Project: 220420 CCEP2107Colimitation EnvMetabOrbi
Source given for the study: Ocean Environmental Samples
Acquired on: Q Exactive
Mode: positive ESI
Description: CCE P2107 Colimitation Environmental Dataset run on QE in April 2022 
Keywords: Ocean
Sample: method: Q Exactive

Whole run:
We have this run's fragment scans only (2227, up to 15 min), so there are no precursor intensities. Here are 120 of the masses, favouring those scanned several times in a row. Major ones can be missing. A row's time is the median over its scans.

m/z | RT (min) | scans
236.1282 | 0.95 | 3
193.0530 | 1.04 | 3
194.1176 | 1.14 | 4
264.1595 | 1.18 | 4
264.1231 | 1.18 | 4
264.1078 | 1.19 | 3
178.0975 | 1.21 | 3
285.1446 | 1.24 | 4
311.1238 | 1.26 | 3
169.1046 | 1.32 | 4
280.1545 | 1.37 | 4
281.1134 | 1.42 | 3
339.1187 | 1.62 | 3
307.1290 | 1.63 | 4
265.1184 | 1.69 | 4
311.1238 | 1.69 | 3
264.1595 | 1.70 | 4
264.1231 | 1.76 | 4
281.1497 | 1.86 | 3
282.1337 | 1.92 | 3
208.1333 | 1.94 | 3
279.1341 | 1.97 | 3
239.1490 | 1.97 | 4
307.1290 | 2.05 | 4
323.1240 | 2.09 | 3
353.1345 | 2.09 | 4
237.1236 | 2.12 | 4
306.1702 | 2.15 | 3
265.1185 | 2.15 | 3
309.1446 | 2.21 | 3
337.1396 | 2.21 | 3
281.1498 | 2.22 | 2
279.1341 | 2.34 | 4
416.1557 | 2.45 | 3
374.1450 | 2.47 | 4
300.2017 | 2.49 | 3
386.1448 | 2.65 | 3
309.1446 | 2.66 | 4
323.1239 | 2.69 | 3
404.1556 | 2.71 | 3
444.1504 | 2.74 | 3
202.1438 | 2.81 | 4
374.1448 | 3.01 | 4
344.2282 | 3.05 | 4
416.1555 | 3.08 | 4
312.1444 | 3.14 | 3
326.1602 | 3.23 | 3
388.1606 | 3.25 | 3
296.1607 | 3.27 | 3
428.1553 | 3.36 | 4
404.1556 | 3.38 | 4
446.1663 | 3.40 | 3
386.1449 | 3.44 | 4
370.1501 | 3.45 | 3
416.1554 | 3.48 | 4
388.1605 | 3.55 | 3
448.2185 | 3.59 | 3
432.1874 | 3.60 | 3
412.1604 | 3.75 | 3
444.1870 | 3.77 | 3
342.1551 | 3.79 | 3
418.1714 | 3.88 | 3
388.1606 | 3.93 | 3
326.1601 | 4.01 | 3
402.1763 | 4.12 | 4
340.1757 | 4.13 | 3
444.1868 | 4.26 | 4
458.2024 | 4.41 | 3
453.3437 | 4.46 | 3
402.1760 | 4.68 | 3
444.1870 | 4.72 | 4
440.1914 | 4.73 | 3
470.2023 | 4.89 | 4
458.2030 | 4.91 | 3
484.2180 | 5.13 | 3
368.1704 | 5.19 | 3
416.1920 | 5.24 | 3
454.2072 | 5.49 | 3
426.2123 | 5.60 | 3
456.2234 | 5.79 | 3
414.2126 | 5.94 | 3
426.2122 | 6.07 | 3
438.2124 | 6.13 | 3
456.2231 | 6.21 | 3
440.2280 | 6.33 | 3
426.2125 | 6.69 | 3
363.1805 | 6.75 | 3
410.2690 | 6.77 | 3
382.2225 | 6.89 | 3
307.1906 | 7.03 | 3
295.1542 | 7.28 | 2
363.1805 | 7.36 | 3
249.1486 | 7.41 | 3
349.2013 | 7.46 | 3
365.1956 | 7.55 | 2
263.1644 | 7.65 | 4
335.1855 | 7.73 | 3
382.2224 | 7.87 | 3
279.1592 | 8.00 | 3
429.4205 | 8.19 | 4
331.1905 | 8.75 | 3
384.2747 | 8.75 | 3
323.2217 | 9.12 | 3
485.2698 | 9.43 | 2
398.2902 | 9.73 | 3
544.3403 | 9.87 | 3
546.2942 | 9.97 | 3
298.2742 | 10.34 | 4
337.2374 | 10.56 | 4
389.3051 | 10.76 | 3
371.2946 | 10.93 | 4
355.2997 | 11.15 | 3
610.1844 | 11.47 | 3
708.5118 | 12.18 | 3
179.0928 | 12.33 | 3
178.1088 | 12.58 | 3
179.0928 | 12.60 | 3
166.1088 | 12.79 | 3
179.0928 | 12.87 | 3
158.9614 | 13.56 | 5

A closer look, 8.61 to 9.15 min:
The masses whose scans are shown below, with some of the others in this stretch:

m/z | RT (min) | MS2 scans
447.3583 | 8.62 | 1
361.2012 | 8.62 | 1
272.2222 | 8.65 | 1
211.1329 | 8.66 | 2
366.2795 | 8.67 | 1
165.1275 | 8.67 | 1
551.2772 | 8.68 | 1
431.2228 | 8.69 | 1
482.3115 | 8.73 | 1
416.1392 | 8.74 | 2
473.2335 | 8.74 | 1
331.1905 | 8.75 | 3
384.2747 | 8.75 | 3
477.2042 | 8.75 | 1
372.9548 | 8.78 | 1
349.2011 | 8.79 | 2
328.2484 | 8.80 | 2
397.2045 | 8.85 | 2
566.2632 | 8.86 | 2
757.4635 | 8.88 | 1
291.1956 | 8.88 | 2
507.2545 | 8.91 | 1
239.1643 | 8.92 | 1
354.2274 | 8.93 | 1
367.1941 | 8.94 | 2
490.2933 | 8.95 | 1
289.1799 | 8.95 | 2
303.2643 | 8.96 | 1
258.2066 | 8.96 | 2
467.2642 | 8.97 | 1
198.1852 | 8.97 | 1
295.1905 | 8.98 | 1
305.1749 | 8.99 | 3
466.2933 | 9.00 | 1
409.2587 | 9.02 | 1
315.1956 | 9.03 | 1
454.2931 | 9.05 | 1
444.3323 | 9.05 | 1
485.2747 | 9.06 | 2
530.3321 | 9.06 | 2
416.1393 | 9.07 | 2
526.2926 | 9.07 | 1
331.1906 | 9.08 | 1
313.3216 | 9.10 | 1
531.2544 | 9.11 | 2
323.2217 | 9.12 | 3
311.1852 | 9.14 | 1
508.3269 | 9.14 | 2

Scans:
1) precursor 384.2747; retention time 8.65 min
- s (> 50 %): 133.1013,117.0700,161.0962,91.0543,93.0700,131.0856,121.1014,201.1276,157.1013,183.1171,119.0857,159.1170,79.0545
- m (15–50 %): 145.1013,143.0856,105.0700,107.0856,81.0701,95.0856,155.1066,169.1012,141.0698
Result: The ion is C21H38NO5+.
Fragment ions: 201.1276: C14H17O+; 183.1171: C14H15+; 169.1012: C13H13+; 161.0962: C11H13O+; 159.1170: C12H15+; 157.1013: C12H13+; 155.1066: C9H15O2+; 143.0856: C11H11+; 141.0698: C11H9+; 131.0856: C10H11+; 119.0857: C9H11+; 117.0700: C9H9+; 107.0856: C8H11+; 105.0700: C8H9+; 95.0856: C7H11+; 93.0700: C7H9+; 91.0543: C7H7+; 81.0701: C6H9+; 79.0545: C6H7+

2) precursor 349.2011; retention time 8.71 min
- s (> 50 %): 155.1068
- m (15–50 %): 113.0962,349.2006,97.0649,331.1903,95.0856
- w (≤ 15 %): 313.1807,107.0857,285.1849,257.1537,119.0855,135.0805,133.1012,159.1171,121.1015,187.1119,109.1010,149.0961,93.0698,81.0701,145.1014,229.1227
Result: The ion is C20H29O5+.
Fragment ions: 349.2006: C20H29O5+ (precursor); 331.1903: C20H27O4+; 313.1807: C20H25O3+; 285.1849: C19H25O2+; 257.1537: C17H21O2+; 229.1227: C15H17O2+; 187.1119: C13H15O+; 159.1171: C12H15+; 155.1068: C9H15O2+; 149.0961: C10H13O+; 135.0805: C9H11O+; 119.0855: C9H11+; 113.0962: C7H13O+; 109.1010: C8H13+; 107.0857: C8H11+; 97.0649: C6H9O+; 95.0856: C7H11+; 93.0698: C7H9+; 81.0701: C6H9+

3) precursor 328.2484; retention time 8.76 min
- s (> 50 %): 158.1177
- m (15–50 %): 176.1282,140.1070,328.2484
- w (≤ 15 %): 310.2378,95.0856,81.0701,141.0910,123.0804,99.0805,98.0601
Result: Level 3: C18H33NO4 | [M+H]+ | CC(C)CC1NC(=O)CCCCCCCC(C)OC(=O)CC1O or isomer.
Fragment ions: 328.2484: C18H34NO4+ (precursor); 310.2378: C18H32NO3+; 176.1282: C8H18NO3+; 158.1177: C8H16NO2+; 140.1070: C8H14NO+; 123.0804: C8H11O+

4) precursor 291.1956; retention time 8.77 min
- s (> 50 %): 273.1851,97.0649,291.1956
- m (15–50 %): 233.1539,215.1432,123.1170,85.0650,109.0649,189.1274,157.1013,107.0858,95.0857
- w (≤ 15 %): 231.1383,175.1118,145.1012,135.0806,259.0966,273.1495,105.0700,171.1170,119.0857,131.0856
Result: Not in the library, but it fragments like Medrysone (CC(=O)C1CCC2C3CC(C)C4=CC(=O)CCC4(C)C3C(O)CC12C) offset by -54.0470 = -C4H6. 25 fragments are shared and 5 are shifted. Likely C18H26O3, observed as [M+H]+. Treat the relationship as a lead only.
Fragment ions: 291.1956: C18H27O3+ (precursor); 273.1851: C18H25O2+; 215.1432: C15H19O+; 189.1274: C13H17O+; 175.1118: C12H15O+; 171.1170: C13H15+; 157.1013: C12H13+; 135.0806: C9H11O+; 131.0856: C10H11+; 119.0857: C9H11+; 109.0649: C7H9O+; 107.0858: C8H11+; 105.0700: C8H9+; 97.0649: C6H9O+; 95.0857: C7H11+; 85.0650: C5H9O+

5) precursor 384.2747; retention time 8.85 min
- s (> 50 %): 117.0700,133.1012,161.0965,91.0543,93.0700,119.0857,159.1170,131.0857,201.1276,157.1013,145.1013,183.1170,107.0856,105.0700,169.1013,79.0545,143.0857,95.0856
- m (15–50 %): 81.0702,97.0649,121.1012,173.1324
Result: The ion is C21H38NO5+.
Fragment ions: 201.1276: C14H17O+; 183.1170: C14H15+; 173.1324: C13H17+; 169.1013: C13H13+; 161.0965: C11H13O+; 159.1170: C12H15+; 157.1013: C12H13+; 143.0857: C11H11+; 131.0857: C10H11+; 119.0857: C9H11+; 117.0700: C9H9+; 107.0856: C8H11+; 105.0700: C8H9+; 97.0649: C6H9O+; 95.0856: C7H11+; 93.0700: C7H9+; 91.0543: C7H7+; 81.0702: C6H9+; 79.0545: C6H7+

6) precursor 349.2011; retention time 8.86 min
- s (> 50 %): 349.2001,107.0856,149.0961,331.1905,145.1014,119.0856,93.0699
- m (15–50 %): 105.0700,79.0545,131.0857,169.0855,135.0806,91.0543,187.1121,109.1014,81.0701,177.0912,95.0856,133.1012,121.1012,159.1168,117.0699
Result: The ion is C20H29O5+.
Fragment ions: 349.2001: C20H29O5+ (precursor); 331.1905: C20H27O4+; 187.1121: C13H15O+; 177.0912: C11H13O2+; 169.0855: C9H13O3+; 159.1168: C12H15+; 149.0961: C10H13O+; 135.0806: C9H11O+; 131.0857: C10H11+; 119.0856: C9H11+; 117.0699: C9H9+; 109.1014: C8H13+; 107.0856: C8H11+; 105.0700: C8H9+; 95.0856: C7H11+; 93.0699: C7H9+; 91.0543: C7H7+; 81.0701: C6H9+; 79.0545: C6H7+

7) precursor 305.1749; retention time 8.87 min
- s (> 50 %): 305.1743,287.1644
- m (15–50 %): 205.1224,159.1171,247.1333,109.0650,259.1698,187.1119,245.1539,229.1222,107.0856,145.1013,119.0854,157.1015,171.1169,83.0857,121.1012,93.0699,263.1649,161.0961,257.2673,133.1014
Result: The ion is C18H25O4+.
Fragment ions: 305.1743: C18H25O4+ (precursor); 287.1644: C18H23O3+; 263.1649: C16H23O3+; 259.1698: C17H23O2+; 247.1333: C15H19O3+; 245.1539: C16H21O2+; 229.1222: C15H17O2+; 205.1224: C13H17O2+; 187.1119: C13H15O+; 171.1169: C13H15+; 161.0961: C11H13O+; 159.1171: C12H15+; 157.1015: C12H13+; 119.0854: C9H11+; 109.0650: C7H9O+; 107.0856: C8H11+; 93.0699: C7H9+; 83.0857: C6H11+

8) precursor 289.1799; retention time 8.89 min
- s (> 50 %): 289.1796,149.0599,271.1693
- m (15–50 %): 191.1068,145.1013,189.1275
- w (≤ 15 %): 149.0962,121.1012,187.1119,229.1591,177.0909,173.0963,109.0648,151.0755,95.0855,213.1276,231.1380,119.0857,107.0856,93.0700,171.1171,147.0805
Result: The ion is C18H25O3+.
Fragment ions: 289.1796: C18H25O3+ (precursor); 271.1693: C18H23O2+; 231.1380: C15H19O2+; 229.1591: C16H21O+; 213.1276: C15H17O+; 191.1068: C12H15O2+; 189.1275: C13H17O+; 187.1119: C13H15O+; 177.0909: C11H13O2+; 173.0963: C12H13O+; 171.1171: C13H15+; 151.0755: C9H11O2+; 149.0962: C10H13O+; 149.0599: C9H9O2+; 147.0805: C10H11O+; 119.0857: C9H11+; 109.0648: C7H9O+; 107.0856: C8H11+; 95.0855: C7H11+; 93.0700: C7H9+

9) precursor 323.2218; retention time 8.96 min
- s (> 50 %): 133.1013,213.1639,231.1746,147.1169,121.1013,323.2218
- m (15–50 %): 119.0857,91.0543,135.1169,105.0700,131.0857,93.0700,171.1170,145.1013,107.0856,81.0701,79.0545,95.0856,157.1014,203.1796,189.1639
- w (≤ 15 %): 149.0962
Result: The ion is C19H31O4+.
Fragment ions: 323.2218: C19H31O4+ (precursor); 231.1746: C16H23O+; 213.1639: C16H21+; 203.1796: C15H23+; 189.1639: C14H21+; 171.1170: C13H15+; 157.1014: C12H13+; 149.0962: C10H13O+; 147.1169: C11H15+; 135.1169: C10H15+; 131.0857: C10H11+; 119.0857: C9H11+; 107.0856: C8H11+; 105.0700: C8H9+; 95.0856: C7H11+; 93.0700: C7H9+; 91.0543: C7H7+; 81.0701: C6H9+; 79.0545: C6H7+

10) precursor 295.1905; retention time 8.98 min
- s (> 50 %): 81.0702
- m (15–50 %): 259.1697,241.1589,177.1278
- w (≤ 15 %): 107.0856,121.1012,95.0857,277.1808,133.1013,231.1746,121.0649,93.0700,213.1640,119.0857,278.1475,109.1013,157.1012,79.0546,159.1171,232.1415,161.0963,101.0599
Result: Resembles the [M+H]+ spectrum of Verrucarol (CC1=CC2OC3CC(O)C(C)(C2(CO)CC1)C31CO1, m/z 267.1591); the precursor differs by +C2H4. (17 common, 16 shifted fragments) Formula C17H26O4, [M+H]+. The scaffold is a hypothesis.
Fragment ions: 277.1808: C17H25O3+; 259.1697: C17H23O2+; 241.1589: C17H21O+; 231.1746: C16H23O+; 213.1640: C16H21+; 177.1278: C12H17O+; 161.0963: C11H13O+; 159.1171: C12H15+; 157.1012: C12H13+; 121.0649: C8H9O+; 119.0857: C9H11+; 109.1013: C8H13+; 107.0856: C8H11+; 95.0857: C7H11+; 93.0700: C7H9+; 81.0702: C6H9+; 79.0546: C6H7+

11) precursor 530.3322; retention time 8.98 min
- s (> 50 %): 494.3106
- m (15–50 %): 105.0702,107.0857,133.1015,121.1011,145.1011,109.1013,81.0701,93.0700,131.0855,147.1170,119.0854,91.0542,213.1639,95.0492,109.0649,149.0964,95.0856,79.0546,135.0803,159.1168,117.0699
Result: The ion is C27H48NO9+.
Fragment ions: 494.3106: C27H44NO7+; 213.1639: C16H21+; 159.1168: C12H15+; 149.0964: C10H13O+; 147.1170: C11H15+; 135.0803: C9H11O+; 131.0855: C10H11+; 119.0854: C9H11+; 117.0699: C9H9+; 109.1013: C8H13+; 109.0649: C7H9O+; 107.0857: C8H11+; 105.0702: C8H9+; 95.0856: C7H11+; 95.0492: C6H7O+; 93.0700: C7H9+; 91.0542: C7H7+; 81.0701: C6H9+; 79.0546: C6H7+

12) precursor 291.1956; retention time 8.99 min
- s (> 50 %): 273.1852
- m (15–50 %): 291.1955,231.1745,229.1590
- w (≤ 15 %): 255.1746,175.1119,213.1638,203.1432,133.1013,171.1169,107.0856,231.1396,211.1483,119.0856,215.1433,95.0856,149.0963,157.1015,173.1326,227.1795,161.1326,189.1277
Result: C18H27O3+; most likely C18H26O3 as [M+H]+. No structure assigned.
Fragment ions: 291.1955: C18H27O3+ (precursor); 273.1852: C18H25O2+; 255.1746: C18H23O+; 231.1745: C16H23O+; 229.1590: C16H21O+; 227.1795: C17H23+; 215.1433: C15H19O+; 213.1638: C16H21+; 211.1483: C16H19+; 203.1432: C14H19O+; 189.1277: C13H17O+; 175.1119: C12H15O+; 173.1326: C13H17+; 171.1169: C13H15+; 161.1326: C12H17+; 157.1015: C12H13+; 149.0963: C10H13O+; 119.0856: C9H11+; 107.0856: C8H11+; 95.0856: C7H11+

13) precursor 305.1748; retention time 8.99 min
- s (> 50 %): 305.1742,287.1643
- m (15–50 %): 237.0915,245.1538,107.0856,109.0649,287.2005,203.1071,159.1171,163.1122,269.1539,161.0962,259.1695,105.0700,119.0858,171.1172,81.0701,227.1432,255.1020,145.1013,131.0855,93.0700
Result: The ion is C18H25O4+.
Fragment ions: 305.1742: C18H25O4+ (precursor); 287.1643: C18H23O3+; 269.1539: C18H21O2+; 259.1695: C17H23O2+; 245.1538: C16H21O2+; 227.1432: C16H19O+; 203.1071: C13H15O2+; 171.1172: C13H15+; 163.1122: C11H15O+; 161.0962: C11H13O+; 159.1171: C12H15+; 131.0855: C10H11+; 119.0858: C9H11+; 109.0649: C7H9O+; 107.0856: C8H11+; 105.0700: C8H9+; 93.0700: C7H9+; 81.0701: C6H9+

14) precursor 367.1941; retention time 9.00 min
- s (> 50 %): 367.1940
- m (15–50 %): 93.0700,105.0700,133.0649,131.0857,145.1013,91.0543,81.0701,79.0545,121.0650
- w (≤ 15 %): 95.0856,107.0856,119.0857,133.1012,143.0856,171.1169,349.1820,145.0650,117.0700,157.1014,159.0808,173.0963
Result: C20H31O4S+ fits the precursor's mass; [M+H]+ of C20H30O4S. Structure not assigned.
Fragment ions: 367.1940: C20H31O4S+ (precursor); 173.0963: C12H13O+; 171.1169: C13H15+; 159.0808: C11H11O+; 157.1014: C12H13+; 145.0650: C10H9O+; 143.0856: C11H11+; 133.0649: C9H9O+; 131.0857: C10H11+; 121.0650: C8H9O+; 119.0857: C9H11+; 117.0700: C9H9+; 107.0856: C8H11+; 105.0700: C8H9+; 95.0856: C7H11+; 93.0700: C7H9+; 91.0543: C7H7+; 81.0701: C6H9+; 79.0545: C6H7+

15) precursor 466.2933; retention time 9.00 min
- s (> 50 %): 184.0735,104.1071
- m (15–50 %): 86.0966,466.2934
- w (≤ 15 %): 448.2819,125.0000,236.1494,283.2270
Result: Level 3: LPC 14:1 | C22H44NO7P | [M+H]+.
Fragment ions: 466.2934: C22H45NO7P+ (precursor); 448.2819: C22H43NO6P+; 184.0735: C5H15NO4P+; 125.0000: C2H6O4P+; 104.1071: C5H14NO+; 86.0966: C5H12N+

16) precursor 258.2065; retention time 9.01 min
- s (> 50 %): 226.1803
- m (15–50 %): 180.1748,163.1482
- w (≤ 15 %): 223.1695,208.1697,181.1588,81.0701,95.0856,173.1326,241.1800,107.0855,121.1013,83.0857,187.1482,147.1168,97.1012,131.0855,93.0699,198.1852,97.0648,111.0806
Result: The ion is C14H28NO3+.
Fragment ions: 241.1800: C14H25O3+; 226.1803: C13H24NO2+; 223.1695: C14H23O2+; 208.1697: C13H22NO+; 187.1482: C14H19+; 181.1588: C12H21O+; 180.1748: C12H22N+; 173.1326: C13H17+; 163.1482: C12H19+; 147.1168: C11H15+; 131.0855: C10H11+; 107.0855: C8H11+; 97.1012: C7H13+; 95.0856: C7H11+; 83.0857: C6H11+; 81.0701: C6H9+

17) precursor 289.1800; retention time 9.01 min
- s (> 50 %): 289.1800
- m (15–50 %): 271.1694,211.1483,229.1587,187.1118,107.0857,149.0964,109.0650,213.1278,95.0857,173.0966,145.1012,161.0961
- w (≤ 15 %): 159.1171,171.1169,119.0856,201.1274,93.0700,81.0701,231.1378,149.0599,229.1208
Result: The ion is C18H25O3+.
Fragment ions: 289.1800: C18H25O3+ (precursor); 271.1694: C18H23O2+; 231.1378: C15H19O2+; 229.1587: C16H21O+; 213.1278: C15H17O+; 211.1483: C16H19+; 201.1274: C14H17O+; 187.1118: C13H15O+; 173.0966: C12H13O+; 171.1169: C13H15+; 161.0961: C11H13O+; 159.1171: C12H15+; 149.0964: C10H13O+; 149.0599: C9H9O2+; 119.0856: C9H11+; 109.0650: C7H9O+; 107.0857: C8H11+; 95.0857: C7H11+; 93.0700: C7H9+; 81.0701: C6H9+

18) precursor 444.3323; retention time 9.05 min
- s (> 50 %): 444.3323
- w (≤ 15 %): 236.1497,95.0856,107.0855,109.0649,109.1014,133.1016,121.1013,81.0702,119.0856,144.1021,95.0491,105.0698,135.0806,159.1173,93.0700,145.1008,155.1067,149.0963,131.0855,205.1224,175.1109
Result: Fragments are those of a lyso-DGTS or lyso-DGTA betaine lipid. Mass fits LDGTS 14:1, C24H45NO6, as [M+H]+.
Fragment ions: 444.3323: C24H46NO6+ (precursor); 236.1497: C10H22NO5+; 205.1224: C13H17O2+; 175.1109: C12H15O+; 159.1173: C12H15+; 155.1067: C9H15O2+; 149.0963: C10H13O+; 144.1021: C7H14NO2+; 135.0806: C9H11O+; 131.0855: C10H11+; 119.0856: C9H11+; 109.1014: C8H13+; 109.0649: C7H9O+; 107.0855: C8H11+; 105.0698: C8H9+; 95.0856: C7H11+; 95.0491: C6H7O+; 93.0700: C7H9+; 81.0702: C6H9+

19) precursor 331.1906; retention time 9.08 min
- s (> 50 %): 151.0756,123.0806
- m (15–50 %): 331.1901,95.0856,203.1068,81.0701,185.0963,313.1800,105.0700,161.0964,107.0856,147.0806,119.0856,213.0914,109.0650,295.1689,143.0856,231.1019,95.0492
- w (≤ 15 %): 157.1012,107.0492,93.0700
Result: The ion is C20H27O4+.
Fragment ions: 331.1901: C20H27O4+ (precursor); 313.1800: C20H25O3+; 295.1689: C20H23O2+; 231.1019: C14H15O3+; 213.0914: C14H13O2+; 203.1068: C13H15O2+; 185.0963: C13H13O+; 161.0964: C11H13O+; 157.1012: C12H13+; 151.0756: C9H11O2+; 147.0806: C10H11O+; 143.0856: C11H11+; 123.0806: C8H11O+; 119.0856: C9H11+; 109.0650: C7H9O+; 107.0856: C8H11+; 107.0492: C7H7O+; 105.0700: C8H9+; 95.0856: C7H11+; 95.0492: C6H7O+; 93.0700: C7H9+; 81.0701: C6H9+

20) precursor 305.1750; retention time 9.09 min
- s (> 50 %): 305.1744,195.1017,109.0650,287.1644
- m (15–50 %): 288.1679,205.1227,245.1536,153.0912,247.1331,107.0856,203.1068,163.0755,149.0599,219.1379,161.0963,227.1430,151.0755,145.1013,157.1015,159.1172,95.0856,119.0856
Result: The ion is C18H25O4+.
Fragment ions: 305.1744: C18H25O4+ (precursor); 287.1644: C18H23O3+; 247.1331: C15H19O3+; 245.1536: C16H21O2+; 227.1430: C16H19O+; 219.1379: C14H19O2+; 205.1227: C13H17O2+; 203.1068: C13H15O2+; 195.1017: C11H15O3+; 163.0755: C10H11O2+; 161.0963: C11H13O+; 159.1172: C12H15+; 157.1015: C12H13+; 153.0912: C9H13O2+; 151.0755: C9H11O2+; 149.0599: C9H9O2+; 119.0856: C9H11+; 109.0650: C7H9O+; 107.0856: C8H11+; 95.0856: C7H11+

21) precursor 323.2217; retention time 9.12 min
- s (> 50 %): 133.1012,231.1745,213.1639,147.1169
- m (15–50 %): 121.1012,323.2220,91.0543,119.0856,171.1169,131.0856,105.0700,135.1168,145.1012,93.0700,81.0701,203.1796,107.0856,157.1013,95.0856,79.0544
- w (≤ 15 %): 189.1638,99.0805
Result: The ion is C19H31O4+.
Fragment ions: 323.2220: C19H31O4+ (precursor); 231.1745: C16H23O+; 213.1639: C16H21+; 203.1796: C15H23+; 189.1638: C14H21+; 171.1169: C13H15+; 157.1013: C12H13+; 147.1169: C11H15+; 135.1168: C10H15+; 131.0856: C10H11+; 119.0856: C9H11+; 107.0856: C8H11+; 105.0700: C8H9+; 99.0805: C6H11O+; 95.0856: C7H11+; 93.0700: C7H9+; 91.0543: C7H7+; 81.0701: C6H9+; 79.0544: C6H7+

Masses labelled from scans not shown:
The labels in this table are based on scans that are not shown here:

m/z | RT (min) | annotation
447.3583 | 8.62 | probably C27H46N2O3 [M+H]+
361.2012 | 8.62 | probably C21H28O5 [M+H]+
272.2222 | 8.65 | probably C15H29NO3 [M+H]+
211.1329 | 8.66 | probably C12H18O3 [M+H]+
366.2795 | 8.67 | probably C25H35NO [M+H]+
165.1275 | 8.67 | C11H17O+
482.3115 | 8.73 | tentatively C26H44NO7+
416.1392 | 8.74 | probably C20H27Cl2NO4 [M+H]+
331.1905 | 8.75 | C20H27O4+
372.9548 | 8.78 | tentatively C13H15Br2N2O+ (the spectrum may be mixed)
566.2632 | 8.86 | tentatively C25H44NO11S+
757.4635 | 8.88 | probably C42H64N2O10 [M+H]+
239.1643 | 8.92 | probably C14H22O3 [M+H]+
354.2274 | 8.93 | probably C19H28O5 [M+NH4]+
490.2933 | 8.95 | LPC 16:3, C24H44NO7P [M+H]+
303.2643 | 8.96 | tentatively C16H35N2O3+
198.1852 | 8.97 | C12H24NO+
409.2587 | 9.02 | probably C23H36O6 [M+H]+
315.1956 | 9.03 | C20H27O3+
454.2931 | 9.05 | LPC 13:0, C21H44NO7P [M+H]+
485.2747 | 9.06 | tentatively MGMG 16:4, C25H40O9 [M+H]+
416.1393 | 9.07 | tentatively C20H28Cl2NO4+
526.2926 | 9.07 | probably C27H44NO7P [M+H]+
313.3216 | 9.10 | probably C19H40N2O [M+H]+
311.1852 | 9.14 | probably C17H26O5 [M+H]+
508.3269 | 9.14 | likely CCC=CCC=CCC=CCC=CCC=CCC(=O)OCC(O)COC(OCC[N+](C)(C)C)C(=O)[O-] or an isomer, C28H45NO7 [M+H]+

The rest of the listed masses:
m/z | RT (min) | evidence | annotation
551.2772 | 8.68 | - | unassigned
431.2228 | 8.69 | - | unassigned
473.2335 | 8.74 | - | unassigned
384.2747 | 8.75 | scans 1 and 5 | C21H38NO5+
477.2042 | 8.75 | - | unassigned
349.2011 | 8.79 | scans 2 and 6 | C20H29O5+
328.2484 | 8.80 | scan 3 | tentatively CC(C)CC1NC(=O)CCCCCCCC(C)OC(=O)CC1O or an isomer, C18H33NO4 [M+H]+
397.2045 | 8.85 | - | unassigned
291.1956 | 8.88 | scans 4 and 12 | probably C18H26O3 [M+H]+
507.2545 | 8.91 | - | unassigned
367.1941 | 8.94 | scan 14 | probably C20H30O4S [M+H]+
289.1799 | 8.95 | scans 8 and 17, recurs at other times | C18H25O3+ (perhaps background, or a peak's tail)
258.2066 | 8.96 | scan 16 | C14H28NO3+
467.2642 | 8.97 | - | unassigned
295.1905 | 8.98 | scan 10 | probably C17H26O4 [M+H]+
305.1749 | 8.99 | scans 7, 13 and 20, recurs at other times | C18H25O4+ (perhaps background, or a peak's tail)
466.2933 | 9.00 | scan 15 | LPC 14:1, C22H44NO7P [M+H]+
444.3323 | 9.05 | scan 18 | LDGTS 14:1, C24H45NO6 [M+H]+
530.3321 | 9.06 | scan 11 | C27H48NO9+
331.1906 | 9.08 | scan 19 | C20H27O4+
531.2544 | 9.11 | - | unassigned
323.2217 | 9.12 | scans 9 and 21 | C19H31O4+